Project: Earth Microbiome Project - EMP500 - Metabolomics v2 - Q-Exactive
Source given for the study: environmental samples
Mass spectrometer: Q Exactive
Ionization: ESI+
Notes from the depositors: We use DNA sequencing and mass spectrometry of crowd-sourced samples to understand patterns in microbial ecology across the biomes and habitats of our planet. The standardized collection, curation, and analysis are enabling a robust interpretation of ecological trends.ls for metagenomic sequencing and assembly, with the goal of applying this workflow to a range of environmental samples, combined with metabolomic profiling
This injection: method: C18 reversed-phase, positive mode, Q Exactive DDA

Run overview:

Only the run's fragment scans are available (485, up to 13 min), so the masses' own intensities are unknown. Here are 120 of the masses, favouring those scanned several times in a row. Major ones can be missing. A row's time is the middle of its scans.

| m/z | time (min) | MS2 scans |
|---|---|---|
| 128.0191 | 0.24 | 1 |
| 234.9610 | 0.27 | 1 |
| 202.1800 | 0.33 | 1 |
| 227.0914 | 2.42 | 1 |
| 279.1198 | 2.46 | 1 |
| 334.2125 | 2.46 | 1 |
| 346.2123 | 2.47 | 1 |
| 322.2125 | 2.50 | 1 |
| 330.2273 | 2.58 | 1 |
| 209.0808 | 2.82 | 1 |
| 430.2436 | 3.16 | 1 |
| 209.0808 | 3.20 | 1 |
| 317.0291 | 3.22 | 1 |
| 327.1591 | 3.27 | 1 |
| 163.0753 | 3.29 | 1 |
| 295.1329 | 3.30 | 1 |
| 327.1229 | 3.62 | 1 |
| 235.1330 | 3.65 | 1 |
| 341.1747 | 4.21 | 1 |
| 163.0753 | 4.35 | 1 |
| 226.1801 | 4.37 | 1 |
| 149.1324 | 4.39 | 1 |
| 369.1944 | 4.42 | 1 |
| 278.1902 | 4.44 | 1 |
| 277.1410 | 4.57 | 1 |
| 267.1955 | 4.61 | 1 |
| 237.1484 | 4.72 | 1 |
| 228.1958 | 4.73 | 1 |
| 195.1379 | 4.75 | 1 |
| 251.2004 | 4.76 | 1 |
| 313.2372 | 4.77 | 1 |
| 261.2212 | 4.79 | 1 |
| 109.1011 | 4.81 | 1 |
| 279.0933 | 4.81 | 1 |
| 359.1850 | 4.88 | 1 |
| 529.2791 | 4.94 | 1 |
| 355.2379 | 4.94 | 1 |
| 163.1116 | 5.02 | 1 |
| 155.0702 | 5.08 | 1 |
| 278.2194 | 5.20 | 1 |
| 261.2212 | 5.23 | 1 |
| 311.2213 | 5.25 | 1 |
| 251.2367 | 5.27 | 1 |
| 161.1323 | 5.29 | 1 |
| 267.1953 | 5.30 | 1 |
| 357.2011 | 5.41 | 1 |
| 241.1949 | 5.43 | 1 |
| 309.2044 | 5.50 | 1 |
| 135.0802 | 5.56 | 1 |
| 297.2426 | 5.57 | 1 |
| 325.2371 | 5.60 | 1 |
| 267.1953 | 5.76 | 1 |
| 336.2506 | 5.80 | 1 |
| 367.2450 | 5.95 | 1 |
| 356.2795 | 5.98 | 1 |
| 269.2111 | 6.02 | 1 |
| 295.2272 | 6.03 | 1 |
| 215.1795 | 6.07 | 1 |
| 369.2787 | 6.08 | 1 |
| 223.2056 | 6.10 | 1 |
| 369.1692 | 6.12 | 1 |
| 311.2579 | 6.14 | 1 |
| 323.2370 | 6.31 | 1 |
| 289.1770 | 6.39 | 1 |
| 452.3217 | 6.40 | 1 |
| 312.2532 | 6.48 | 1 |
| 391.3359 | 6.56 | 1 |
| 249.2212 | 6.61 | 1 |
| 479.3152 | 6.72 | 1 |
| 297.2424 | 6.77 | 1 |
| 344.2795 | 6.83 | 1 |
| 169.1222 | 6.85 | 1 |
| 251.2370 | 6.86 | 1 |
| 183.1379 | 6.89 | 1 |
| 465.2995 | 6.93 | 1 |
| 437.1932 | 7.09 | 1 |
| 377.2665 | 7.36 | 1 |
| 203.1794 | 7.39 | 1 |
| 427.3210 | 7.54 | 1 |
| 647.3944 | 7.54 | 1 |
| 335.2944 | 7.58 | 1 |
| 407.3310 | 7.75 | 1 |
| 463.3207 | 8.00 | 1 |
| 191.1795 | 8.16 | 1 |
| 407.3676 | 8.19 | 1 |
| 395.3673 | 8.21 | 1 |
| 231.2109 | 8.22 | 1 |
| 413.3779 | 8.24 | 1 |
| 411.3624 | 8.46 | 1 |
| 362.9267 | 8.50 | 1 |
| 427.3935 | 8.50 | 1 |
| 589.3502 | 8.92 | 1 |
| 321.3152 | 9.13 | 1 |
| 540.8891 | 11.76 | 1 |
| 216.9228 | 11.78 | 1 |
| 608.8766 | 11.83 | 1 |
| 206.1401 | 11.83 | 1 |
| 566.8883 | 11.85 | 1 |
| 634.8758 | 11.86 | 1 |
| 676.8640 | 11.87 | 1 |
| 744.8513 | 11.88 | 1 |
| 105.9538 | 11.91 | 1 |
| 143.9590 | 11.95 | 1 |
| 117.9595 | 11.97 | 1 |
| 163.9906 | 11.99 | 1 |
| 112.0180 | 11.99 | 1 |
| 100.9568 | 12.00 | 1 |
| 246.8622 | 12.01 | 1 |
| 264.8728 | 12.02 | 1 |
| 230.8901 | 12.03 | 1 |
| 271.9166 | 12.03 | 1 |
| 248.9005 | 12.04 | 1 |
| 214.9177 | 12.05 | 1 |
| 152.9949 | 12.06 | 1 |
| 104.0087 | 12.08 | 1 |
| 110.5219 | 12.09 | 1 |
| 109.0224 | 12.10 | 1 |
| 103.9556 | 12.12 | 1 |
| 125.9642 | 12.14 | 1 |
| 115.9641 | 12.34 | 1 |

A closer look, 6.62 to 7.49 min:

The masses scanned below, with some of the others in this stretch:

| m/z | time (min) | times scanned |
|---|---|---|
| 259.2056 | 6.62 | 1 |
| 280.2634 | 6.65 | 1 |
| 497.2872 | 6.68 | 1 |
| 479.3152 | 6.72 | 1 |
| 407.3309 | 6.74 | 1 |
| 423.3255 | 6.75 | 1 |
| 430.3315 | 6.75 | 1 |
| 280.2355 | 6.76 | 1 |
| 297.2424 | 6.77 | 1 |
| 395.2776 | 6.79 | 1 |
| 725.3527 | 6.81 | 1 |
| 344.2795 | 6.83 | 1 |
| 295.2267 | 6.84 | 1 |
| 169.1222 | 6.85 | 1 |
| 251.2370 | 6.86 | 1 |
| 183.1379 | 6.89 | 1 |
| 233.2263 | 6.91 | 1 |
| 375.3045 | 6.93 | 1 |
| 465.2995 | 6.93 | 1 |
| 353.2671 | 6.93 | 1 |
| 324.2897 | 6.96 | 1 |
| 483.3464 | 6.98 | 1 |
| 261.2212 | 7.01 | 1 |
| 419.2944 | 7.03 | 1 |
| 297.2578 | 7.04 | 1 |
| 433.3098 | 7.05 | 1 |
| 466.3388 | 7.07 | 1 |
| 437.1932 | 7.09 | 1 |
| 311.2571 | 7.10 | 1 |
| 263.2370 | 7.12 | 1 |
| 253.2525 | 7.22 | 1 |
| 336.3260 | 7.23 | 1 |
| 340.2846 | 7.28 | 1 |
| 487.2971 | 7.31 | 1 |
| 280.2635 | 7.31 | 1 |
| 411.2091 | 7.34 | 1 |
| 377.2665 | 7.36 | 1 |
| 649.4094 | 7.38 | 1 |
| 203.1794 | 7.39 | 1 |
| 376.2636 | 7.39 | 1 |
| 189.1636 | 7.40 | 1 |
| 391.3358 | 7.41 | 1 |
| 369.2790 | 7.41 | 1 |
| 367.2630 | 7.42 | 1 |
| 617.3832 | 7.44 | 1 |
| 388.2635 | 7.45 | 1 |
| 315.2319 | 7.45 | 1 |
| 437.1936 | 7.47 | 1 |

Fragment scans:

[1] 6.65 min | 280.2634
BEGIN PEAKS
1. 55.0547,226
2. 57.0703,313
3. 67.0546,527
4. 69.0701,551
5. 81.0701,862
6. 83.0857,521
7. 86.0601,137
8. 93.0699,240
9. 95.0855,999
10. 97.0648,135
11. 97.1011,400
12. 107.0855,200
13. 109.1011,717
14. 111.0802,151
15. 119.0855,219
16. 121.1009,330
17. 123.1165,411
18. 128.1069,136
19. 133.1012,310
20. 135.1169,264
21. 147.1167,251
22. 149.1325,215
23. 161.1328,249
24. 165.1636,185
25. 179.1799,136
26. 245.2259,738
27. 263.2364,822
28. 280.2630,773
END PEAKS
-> Ion formula C18H34NO+; adduct and structure open. Confidence 1.00. Class: Fatty Acyls.
Peaks:
  55.0547 = C4H7+
  57.0703 = C4H9+
  67.0546 = C5H7+
  69.0701 = C5H9+
  81.0701 = C6H9+ loss of C12H25NO
  83.0857 = C6H11+ loss of C12H23NO
  86.0601 = C4H8NO+ loss of C14H26
  93.0699 = C7H9+ loss of C11H25NO
  95.0855 = C7H11+ loss of C11H23NO
  97.0648 = C6H9O+ loss of C12H25N
  97.1011 = C7H13+ loss of C11H21NO
  107.0855 = C8H11+ loss of C10H23NO
  109.1011 = C8H13+ loss of C10H21NO
  111.0802 = C7H11O+ loss of C11H23N
  119.0855 = C9H11+
  123.1165 = C9H15+ loss of C9H19NO
  128.1069 = C7H14NO+ loss of C11H20
  133.1012 = C10H13+
  135.1169 = C10H15+ loss of C8H19NO
  147.1167 = C11H15+
  149.1325 = C11H17+ loss of C7H17NO
  165.1636 = C12H21+ loss of C6H13NO
  179.1799 = C13H23+ loss of C5H11NO
  245.2259 = C18H29+ loss of H2O + NH3
  263.2364 = C18H31O+ loss of NH3
  280.2630 = precursor

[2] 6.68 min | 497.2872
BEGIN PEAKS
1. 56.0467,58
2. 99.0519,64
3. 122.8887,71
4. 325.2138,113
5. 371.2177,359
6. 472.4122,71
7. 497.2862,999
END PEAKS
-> Tentative composition C28H42NaO6+.

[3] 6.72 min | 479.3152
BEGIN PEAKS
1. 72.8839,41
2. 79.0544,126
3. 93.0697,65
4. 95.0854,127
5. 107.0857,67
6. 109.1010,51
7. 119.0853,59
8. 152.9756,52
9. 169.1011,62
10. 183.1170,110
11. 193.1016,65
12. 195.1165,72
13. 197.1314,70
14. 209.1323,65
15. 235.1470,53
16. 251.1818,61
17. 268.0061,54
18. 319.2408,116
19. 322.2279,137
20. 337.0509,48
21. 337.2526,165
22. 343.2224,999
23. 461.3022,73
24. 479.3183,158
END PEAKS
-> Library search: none. Candidate ion formulas, none certain: C23H47N2O6S+ 0.24. By mass alone: 169.1011 C13H13+, 119.0853 C9H11+, 109.1010 C8H13+, 107.0857 C8H11+, 95.0854 C7H11+, 93.0697 C7H9+, 79.0544 C6H7+.

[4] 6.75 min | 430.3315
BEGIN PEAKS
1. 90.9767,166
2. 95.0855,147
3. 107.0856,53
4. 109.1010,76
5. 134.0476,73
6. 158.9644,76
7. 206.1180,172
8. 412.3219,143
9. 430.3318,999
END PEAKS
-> Ion formula C27H44NO3+; adduct and structure open. Confidence 0.98.
Peaks:
  95.0855 = C7H11+
  107.0856 = C8H11+
  109.1010 = C8H13+
  206.1180 = C12H16NO2+
  412.3219 = C27H42NO2+ loss of H2O
  430.3318 = precursor

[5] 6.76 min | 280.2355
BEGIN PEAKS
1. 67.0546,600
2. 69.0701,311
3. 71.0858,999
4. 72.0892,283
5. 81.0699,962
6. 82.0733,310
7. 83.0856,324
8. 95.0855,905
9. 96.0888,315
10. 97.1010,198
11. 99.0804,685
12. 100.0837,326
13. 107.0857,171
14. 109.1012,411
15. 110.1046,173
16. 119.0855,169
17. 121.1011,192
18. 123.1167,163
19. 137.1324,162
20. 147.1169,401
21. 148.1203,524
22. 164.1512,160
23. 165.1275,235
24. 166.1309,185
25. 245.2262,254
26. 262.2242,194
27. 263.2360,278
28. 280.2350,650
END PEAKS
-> Ion formula C18H31O2+; adduct and structure open. Confidence 0.94. Class: Fatty Acyls. What was isolated is the M+1 isotope of that ion.

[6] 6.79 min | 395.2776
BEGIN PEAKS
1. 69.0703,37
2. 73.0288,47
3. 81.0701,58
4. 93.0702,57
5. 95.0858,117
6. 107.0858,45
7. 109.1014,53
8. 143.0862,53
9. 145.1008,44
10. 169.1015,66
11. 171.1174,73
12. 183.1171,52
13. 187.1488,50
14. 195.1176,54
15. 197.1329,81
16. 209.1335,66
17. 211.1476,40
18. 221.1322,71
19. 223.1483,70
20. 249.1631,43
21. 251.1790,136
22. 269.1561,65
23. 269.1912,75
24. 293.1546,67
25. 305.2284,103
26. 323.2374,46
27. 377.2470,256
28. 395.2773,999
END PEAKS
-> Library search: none. No formula scored well. By mass alone: 169.1015 C13H13+, 145.1008 C11H13+, 109.1014 C8H13+, 107.0858 C8H11+, 95.0858 C7H11+, 93.0702 C7H9+, 81.0701 C6H9+, 73.0288 C3H5O2+, 69.0703 C5H9+.

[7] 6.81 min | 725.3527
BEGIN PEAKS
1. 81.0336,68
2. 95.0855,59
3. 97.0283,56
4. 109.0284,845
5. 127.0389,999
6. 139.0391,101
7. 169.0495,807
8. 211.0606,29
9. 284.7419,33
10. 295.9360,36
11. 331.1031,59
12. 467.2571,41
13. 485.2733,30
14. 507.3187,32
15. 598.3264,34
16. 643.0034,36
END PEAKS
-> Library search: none. Candidate ion formulas, none certain: C40H53O12+ 0.78. Top candidate: [M+H]+ of C40H52O12. If C40H53O12+: fragments: 467.2571 C32H35O3+, 331.1031 C14H19O9+, 169.0495 C8H9O4+, 139.0391 C7H7O3+, 127.0389 C6H7O3+, 109.0284 C6H5O2+, 97.0283 C5H5O2+, 95.0855 C7H11+, 81.0336 C5H5O+.

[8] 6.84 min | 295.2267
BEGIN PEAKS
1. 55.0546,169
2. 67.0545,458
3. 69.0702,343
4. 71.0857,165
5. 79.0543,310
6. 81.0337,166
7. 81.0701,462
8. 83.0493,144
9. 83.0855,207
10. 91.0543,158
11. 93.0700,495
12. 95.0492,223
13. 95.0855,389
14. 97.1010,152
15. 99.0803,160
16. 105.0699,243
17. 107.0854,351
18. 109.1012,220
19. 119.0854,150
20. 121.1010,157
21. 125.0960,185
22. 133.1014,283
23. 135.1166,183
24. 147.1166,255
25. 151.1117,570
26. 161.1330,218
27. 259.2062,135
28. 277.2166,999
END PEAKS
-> Tentatively the lipid FA 18:3;O (C18H30O3, [M+H]+). Confidence 0.56.
Peaks:
  55.0546 = C4H7+
  67.0545 = C5H7+
  69.0702 = C5H9+
  71.0857 = C5H11+
  79.0543 = C6H7+
  81.0337 = C5H5O+
  81.0701 = C6H9+
  83.0493 = C5H7O+
  83.0855 = C6H11+
  91.0543 = C7H7+
  93.0700 = C7H9+
  95.0492 = C6H7O+
  95.0855 = C7H11+
  97.1010 = C7H13+ loss of C11H18O3
  99.0803 = C6H11O+ loss of C12H20O2
  105.0699 = C8H9+ loss of C10H22O3
  107.0854 = C8H11+ loss of C10H20O3
  109.1012 = C8H13+ loss of C10H18O3
  119.0854 = C9H11+ loss of C9H20O3
  125.0960 = C8H13O+ loss of C10H18O2
  133.1014 = C10H13+ loss of C8H18O3
  135.1166 = C10H15+ loss of C8H16O3
  147.1166 = C11H15+ loss of C7H16O3
  151.1117 = C10H15O+ loss of C8H16O2
  161.1330 = C12H17+ loss of C6H14O3
  259.2062 = C18H27O+ loss of 2 H2O
  277.2166 = C18H29O2+ loss of H2O

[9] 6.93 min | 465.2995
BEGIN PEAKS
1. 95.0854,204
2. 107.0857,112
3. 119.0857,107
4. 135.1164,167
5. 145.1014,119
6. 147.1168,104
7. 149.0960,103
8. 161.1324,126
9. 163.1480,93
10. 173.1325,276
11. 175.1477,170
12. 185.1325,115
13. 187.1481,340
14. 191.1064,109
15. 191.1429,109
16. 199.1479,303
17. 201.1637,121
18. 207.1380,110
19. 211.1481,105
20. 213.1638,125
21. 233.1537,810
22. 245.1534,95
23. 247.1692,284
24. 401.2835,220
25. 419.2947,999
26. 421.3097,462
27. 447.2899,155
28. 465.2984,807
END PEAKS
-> Ion formula C30H41O4+; adduct and structure open. Confidence 0.99.
Peaks:
  95.0854 = C7H11+
  107.0857 = C8H11+
  119.0857 = C9H11+
  135.1164 = C10H15+
  145.1014 = C11H13+
  147.1168 = C11H15+
  149.0960 = C10H13O+
  161.1324 = C12H17+
  163.1480 = C12H19+
  173.1325 = C13H17+
  175.1477 = C13H19+
  185.1325 = C14H17+
  187.1481 = C14H19+
  191.1064 = C12H15O2+
  191.1429 = C13H19O+
  199.1479 = C15H19+
  201.1637 = C15H21+
  207.1380 = C13H19O2+
  211.1481 = C16H19+
  213.1638 = C16H21+
  233.1537 = C15H21O2+
  245.1534 = C16H21O2+
  247.1692 = C16H23O2+
  401.2835 = C29H37O+ loss of CH2O2 + H2O
  419.2947 = C29H39O2+ loss of CH2O2
  421.3097 = C29H41O2+ loss of CO2
  447.2899 = C30H39O3+ loss of H2O
  465.2984 = precursor

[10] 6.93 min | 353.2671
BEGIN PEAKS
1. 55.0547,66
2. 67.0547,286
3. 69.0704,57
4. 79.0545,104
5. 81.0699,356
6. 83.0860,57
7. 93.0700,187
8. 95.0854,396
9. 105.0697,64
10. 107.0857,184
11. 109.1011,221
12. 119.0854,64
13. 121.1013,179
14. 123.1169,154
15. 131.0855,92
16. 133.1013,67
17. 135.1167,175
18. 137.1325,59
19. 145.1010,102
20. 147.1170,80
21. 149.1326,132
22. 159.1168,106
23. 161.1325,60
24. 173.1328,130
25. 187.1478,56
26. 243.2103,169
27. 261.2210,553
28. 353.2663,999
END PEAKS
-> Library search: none. No formula scored well. By mass alone: 161.1325 C12H17+, 149.1326 C11H17+, 147.1170 C11H15+, 145.1010 C11H13+, 137.1325 C10H17+, 135.1167 C10H15+, 133.1013 C10H13+, 131.0855 C10H11+, 123.1169 C9H15+, 119.0854 C9H11+, 109.1011 C8H13+, 107.0857 C8H11+, 105.0697 C8H9+, 95.0854 C7H11+, 93.0700 C7H9+, 83.0860 C6H11+, 81.0699 C6H9+, 79.0545 C6H7+, 69.0704 C5H9+, 67.0547 C5H7+.

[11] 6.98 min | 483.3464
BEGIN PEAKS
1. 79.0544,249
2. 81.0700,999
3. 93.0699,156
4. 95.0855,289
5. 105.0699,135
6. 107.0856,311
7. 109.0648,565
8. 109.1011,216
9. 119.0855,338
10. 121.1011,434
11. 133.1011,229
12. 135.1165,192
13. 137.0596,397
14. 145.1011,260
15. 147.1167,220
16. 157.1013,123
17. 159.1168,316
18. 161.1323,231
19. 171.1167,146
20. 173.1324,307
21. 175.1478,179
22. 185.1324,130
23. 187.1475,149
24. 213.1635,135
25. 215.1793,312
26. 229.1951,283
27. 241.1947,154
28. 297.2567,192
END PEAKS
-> Ion formula C31H47O4+; adduct and structure open. Confidence 1.00.
Peaks:
  79.0544 = C6H7+
  81.0700 = C6H9+
  93.0699 = C7H9+
  95.0855 = C7H11+
  105.0699 = C8H9+
  107.0856 = C8H11+
  109.0648 = C7H9O+
  109.1011 = C8H13+
  119.0855 = C9H11+
  133.1011 = C10H13+
  135.1165 = C10H15+
  137.0596 = C8H9O2+
  145.1011 = C11H13+
  147.1167 = C11H15+
  157.1013 = C12H13+
  159.1168 = C12H15+
  161.1323 = C12H17+
  171.1167 = C13H15+
  173.1324 = C13H17+
  175.1478 = C13H19+
  185.1324 = C14H17+
  187.1475 = C14H19+
  213.1635 = C16H21+
  215.1793 = C16H23+
  229.1951 = C17H25+
  241.1947 = C18H25+
  297.2567 = C22H33+ loss of C9H14O4

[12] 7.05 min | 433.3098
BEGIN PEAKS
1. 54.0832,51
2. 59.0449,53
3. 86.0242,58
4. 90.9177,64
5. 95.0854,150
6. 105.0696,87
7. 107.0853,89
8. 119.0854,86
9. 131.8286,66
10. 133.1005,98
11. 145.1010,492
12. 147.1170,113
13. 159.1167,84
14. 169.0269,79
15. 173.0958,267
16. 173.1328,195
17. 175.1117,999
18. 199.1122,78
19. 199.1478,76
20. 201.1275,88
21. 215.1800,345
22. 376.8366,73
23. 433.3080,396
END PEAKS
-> Tentative composition C30H41O2+. Confidence 0.76.
Peaks:
  95.0854 = C7H11+
  105.0696 = C8H9+
  107.0853 = C8H11+
  119.0854 = C9H11+
  133.1005 = C10H13+
  145.1010 = C11H13+
  147.1170 = C11H15+
  159.1167 = C12H15+
  173.0958 = C12H13O+
  173.1328 = C13H17+
  175.1117 = C12H15O+
  199.1122 = C14H15O+
  199.1478 = C15H19+
  201.1275 = C14H17O+
  215.1800 = C16H23+
  433.3080 = precursor
Candidates for C30H40O2 [M+H]+, with the chance of each:
  CC1=CC(C2(C)CCC(C)=C3C=C(C)C4(CCCC4C)C(=O)C32)=CC(=O)C12CCCC2C 10%
  other 90%

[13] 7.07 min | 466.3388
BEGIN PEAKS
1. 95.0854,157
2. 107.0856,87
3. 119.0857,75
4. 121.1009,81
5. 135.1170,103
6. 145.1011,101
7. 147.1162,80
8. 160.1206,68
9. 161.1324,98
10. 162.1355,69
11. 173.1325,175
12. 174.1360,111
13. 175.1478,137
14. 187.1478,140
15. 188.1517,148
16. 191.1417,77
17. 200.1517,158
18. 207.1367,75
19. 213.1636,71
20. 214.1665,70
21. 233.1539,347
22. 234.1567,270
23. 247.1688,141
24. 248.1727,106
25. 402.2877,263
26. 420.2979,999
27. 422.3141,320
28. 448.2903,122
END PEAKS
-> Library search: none. No formula scored well. Neutral losses: C2H6O to 420.2979. By mass alone: 173.1325 C13H17+, 161.1324 C12H17+, 145.1011 C11H13+, 135.1170 C10H15+, 119.0857 C9H11+, 107.0856 C8H11+, 95.0854 C7H11+.

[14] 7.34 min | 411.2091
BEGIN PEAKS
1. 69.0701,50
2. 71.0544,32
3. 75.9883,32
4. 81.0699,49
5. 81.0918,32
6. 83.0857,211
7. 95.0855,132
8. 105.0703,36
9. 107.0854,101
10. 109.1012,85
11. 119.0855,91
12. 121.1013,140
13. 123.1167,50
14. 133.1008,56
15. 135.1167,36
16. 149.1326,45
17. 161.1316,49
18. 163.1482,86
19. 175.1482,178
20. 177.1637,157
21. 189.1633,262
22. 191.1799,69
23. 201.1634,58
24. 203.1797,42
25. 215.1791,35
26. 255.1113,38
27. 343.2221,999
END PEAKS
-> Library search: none. No formula scored well. By mass alone: 163.1482 C12H19+, 133.1008 C10H13+, 119.0855 C9H11+, 109.1012 C8H13+, 107.0854 C8H11+, 95.0855 C7H11+, 83.0857 C6H11+.

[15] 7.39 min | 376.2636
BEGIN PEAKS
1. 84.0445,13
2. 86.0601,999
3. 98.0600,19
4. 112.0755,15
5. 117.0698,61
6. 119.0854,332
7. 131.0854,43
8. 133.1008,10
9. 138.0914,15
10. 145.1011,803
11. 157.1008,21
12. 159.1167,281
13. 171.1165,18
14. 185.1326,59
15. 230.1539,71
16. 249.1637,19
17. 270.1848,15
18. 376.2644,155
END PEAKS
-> Tentative composition C26H34NO+. Confidence 0.58.
Peaks:
  86.0601 = C4H8NO+
  117.0698 = C9H9+
  119.0854 = C9H11+
  131.0854 = C10H11+
  145.1011 = C11H13+
  159.1167 = C12H15+
  185.1326 = C14H17+ loss of C12H17NO
  230.1539 = C15H20NO+ loss of C11H14
  376.2644 = precursor

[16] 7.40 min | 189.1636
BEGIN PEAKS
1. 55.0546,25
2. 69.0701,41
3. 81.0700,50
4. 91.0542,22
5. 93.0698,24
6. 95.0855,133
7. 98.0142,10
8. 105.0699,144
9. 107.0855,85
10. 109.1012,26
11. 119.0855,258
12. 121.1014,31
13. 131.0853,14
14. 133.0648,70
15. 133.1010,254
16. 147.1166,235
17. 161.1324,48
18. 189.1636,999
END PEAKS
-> Ion formula C14H21+; adduct and structure open. Confidence 1.00.
Peaks:
  55.0546 = C4H7+ loss of C10H14
  69.0701 = C5H9+ loss of C9H12
  81.0700 = C6H9+ loss of C8H12
  91.0542 = C7H7+ loss of C7H14
  93.0698 = C7H9+ loss of C7H12
  95.0855 = C7H11+ loss of C7H10
  105.0699 = C8H9+ loss of C6H12
  107.0855 = C8H11+ loss of C6H10
  109.1012 = C8H13+ loss of C6H8
  119.0855 = C9H11+ loss of C5H10
  131.0853 = C10H11+ loss of C4H10
  133.1010 = C10H13+ loss of C4H8
  147.1166 = C11H15+ loss of C3H6
  161.1324 = C12H17+ loss of C2H4
  189.1636 = precursor

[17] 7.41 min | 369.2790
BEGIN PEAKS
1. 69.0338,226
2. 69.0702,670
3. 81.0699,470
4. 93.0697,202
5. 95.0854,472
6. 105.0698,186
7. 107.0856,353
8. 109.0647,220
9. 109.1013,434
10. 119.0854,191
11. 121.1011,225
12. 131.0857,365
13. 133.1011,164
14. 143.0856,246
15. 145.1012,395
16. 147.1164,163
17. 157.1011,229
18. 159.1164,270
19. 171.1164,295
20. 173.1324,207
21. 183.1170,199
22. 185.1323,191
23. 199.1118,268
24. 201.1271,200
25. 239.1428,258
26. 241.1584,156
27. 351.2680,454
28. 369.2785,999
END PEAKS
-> Ion formula C25H37O2+; adduct and structure open. Confidence 1.00.
Peaks:
  69.0338 = C4H5O+
  69.0702 = C5H9+
  81.0699 = C6H9+
  93.0697 = C7H9+
  95.0854 = C7H11+
  105.0698 = C8H9+
  107.0856 = C8H11+
  109.0647 = C7H9O+
  109.1013 = C8H13+
  119.0854 = C9H11+
  131.0857 = C10H11+
  133.1011 = C10H13+
  143.0856 = C11H11+
  145.1012 = C11H13+
  147.1164 = C11H15+
  157.1011 = C12H13+
  159.1164 = C12H15+
  171.1164 = C13H15+ loss of C12H22O2
  173.1324 = C13H17+ loss of C12H20O2
  183.1170 = C14H15+ loss of C11H22O2
  185.1323 = C14H17+ loss of C11H20O2
  199.1118 = C14H15O+ loss of C11H22O
  201.1271 = C14H17O+ loss of C11H20O
  239.1428 = C17H19O+ loss of C8H18O
  241.1584 = C17H21O+ loss of C8H16O
  351.2680 = C25H35O+ loss of H2O
  369.2785 = precursor

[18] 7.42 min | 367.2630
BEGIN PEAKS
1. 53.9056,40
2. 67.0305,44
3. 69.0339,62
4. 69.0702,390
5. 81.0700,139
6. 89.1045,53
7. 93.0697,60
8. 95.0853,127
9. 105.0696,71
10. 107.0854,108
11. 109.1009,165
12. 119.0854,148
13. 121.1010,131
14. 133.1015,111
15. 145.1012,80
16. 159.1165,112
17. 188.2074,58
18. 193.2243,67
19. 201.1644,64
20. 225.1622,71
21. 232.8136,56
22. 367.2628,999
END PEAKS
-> Ion formula C25H35O2+; adduct and structure open. Confidence 0.93. Class: Prenol lipids.
Peaks:
  69.0339 = C4H5O+
  69.0702 = C5H9+
  81.0700 = C6H9+
  93.0697 = C7H9+
  95.0853 = C7H11+
  105.0696 = C8H9+
  107.0854 = C8H11+
  109.1009 = C8H13+
  119.0854 = C9H11+
  133.1015 = C10H13+
  145.1012 = C11H13+
  159.1165 = C12H15+
  201.1644 = C15H21+ loss of C10H14O2
  367.2628 = precursor
Candidates, with the chance of each:
  Ophiobolin K, CC(C)=CC=CC(C)C1CCC2(C)CC3C(C(=O)CC3(C)O)C(C=O)=CCC12 as [M+H-H2O]+ 11%
  CC(C)=CCCC(C)C1=C2CC=C(C=O)C3C(=O)C=C(C)C3CC2(C)CC1 as [M+H]+ 4%
  CC=C(C)C1C(C)=CC2CC(C)=CCC2C1C=CC=C(C)C(O)C(C)C(=O)O as [M+H-H2O]+ 4%
  other 81%

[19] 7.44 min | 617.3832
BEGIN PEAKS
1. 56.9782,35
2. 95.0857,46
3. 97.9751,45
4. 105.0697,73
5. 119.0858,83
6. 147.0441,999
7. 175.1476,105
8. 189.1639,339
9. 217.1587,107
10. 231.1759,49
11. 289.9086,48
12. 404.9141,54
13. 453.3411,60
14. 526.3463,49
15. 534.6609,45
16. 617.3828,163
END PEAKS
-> Tentative composition C39H53O6+. Confidence 0.79.
Peaks:
  95.0857 = C7H11+
  105.0697 = C8H9+
  119.0858 = C9H11+
  147.0441 = C9H7O2+
  175.1476 = C13H19+
  189.1639 = C14H21+
  217.1587 = C15H21O+
  617.3828 = precursor
Candidates for C39H52O6 [M+H]+, with the chance of each:
  C=C1CCC2(C(=O)O)CCC3(C)C(=CCC4C5(C)CC(O)C(OC(=O)C=Cc6ccc(O)cc6)C(C)(C)C5CCC43C)C2C1C 10%
  CC1CCC2(C)CCC3(C)C(=CC(=O)C4C5(C)CCC(OC(=O)C=Cc6ccc(O)cc6)C(C)(C(=O)O)C5CCC43C)C2C1C 7%
  other 83%

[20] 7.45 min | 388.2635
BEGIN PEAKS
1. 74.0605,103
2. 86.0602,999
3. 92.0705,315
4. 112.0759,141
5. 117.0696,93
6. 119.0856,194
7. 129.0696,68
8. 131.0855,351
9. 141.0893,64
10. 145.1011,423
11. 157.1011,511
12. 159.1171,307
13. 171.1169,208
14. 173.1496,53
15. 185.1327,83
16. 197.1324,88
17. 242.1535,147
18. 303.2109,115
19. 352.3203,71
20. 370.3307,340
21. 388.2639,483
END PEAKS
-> Ion formula C27H34NO+; adduct and structure open. Confidence 0.96.
Peaks:
  74.0605 = C3H8NO+
  86.0602 = C4H8NO+
  112.0759 = C6H10NO+
  117.0696 = C9H9+
  119.0856 = C9H11+
  129.0696 = C10H9+
  131.0855 = C10H11+
  145.1011 = C11H13+
  157.1011 = C12H13+
  159.1171 = C12H15+
  171.1169 = C13H15+
  185.1327 = C14H17+
  197.1324 = C15H17+ loss of C12H17NO
  242.1535 = C16H20NO+ loss of C11H14
  303.2109 = C23H27+ loss of C4H7NO
  388.2639 = precursor

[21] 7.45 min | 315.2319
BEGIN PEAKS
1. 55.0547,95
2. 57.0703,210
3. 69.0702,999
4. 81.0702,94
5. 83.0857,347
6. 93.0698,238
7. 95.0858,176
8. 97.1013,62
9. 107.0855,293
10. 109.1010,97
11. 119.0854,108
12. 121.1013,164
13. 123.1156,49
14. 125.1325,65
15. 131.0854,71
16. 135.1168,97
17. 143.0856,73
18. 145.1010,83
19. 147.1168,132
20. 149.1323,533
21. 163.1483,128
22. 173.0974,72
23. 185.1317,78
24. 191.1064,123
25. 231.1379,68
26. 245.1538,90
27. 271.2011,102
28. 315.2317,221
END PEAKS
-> Ion formula C21H31O2+; adduct and structure open. Confidence 1.00.
Peaks:
  55.0547 = C4H7+
  57.0703 = C4H9+
  69.0702 = C5H9+
  81.0702 = C6H9+
  83.0857 = C6H11+
  93.0698 = C7H9+
  95.0858 = C7H11+
  97.1013 = C7H13+
  107.0855 = C8H11+
  109.1010 = C8H13+
  119.0854 = C9H11+ loss of C12H20O2
  125.1325 = C9H17+ loss of C12H14O2
  131.0854 = C10H11+ loss of C11H20O2
  135.1168 = C10H15+ loss of C11H16O2
  143.0856 = C11H11+ loss of C10H20O2
  145.1010 = C11H13+ loss of C10H18O2
  147.1168 = C11H15+ loss of C10H16O2
  149.1323 = C11H17+ loss of C10H14O2
  163.1483 = C12H19+ loss of C9H12O2
  185.1317 = C14H17+ loss of C7H14O2
  191.1064 = C12H15O2+ loss of C9H16
  231.1379 = C15H19O2+ loss of C6H12
  245.1538 = C16H21O2+ loss of C5H10
  315.2317 = precursor

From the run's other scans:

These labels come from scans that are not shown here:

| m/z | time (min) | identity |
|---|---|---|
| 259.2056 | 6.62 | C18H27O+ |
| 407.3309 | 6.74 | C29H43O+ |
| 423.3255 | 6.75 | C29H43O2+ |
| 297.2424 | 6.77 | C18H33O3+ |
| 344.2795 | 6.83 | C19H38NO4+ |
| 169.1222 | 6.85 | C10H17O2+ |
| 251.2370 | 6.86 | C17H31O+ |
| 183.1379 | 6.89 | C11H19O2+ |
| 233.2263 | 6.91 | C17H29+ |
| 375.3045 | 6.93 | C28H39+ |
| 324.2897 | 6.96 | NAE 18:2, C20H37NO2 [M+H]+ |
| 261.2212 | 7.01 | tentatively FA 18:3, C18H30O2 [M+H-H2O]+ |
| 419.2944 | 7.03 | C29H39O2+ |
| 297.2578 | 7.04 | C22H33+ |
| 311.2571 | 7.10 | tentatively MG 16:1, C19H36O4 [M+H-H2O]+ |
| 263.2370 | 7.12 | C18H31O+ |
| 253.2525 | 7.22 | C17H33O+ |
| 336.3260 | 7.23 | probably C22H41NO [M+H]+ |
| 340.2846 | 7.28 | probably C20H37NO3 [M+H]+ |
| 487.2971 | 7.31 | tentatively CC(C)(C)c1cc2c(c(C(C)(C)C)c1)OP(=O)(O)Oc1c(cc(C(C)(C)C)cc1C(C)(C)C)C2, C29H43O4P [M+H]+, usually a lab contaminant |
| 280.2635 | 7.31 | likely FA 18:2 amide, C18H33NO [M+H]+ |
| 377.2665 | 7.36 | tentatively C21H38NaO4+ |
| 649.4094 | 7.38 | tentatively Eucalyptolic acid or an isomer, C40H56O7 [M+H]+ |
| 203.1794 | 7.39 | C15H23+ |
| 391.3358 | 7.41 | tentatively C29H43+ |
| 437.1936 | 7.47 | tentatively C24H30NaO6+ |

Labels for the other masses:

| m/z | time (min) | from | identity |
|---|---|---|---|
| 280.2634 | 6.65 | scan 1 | C18H34NO+ |
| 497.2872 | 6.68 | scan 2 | tentatively C28H42NaO6+ |
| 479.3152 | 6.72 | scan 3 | not assigned |
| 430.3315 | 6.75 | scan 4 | C27H44NO3+ |
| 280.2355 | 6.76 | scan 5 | perhaps an isotope peak of C18H31O2+ |
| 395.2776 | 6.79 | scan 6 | not assigned |
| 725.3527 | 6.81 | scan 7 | not assigned |
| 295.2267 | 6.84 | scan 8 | tentatively FA 18:3;O, C18H30O3 [M+H]+ |
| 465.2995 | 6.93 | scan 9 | C30H41O4+ |
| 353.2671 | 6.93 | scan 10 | not assigned |
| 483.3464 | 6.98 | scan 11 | C31H47O4+ |
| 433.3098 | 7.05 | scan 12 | tentatively C30H41O2+ |
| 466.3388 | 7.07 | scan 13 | not assigned |
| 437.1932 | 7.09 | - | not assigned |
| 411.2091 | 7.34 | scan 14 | not assigned |
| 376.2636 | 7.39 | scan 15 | tentatively C26H34NO+ |
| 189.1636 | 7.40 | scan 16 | C14H21+ |
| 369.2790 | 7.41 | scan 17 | C25H37O2+ |
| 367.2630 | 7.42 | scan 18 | C25H35O2+ |
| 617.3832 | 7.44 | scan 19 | tentatively C39H53O6+ |
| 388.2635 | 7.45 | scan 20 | C27H34NO+ |
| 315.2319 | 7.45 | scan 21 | C21H31O2+ |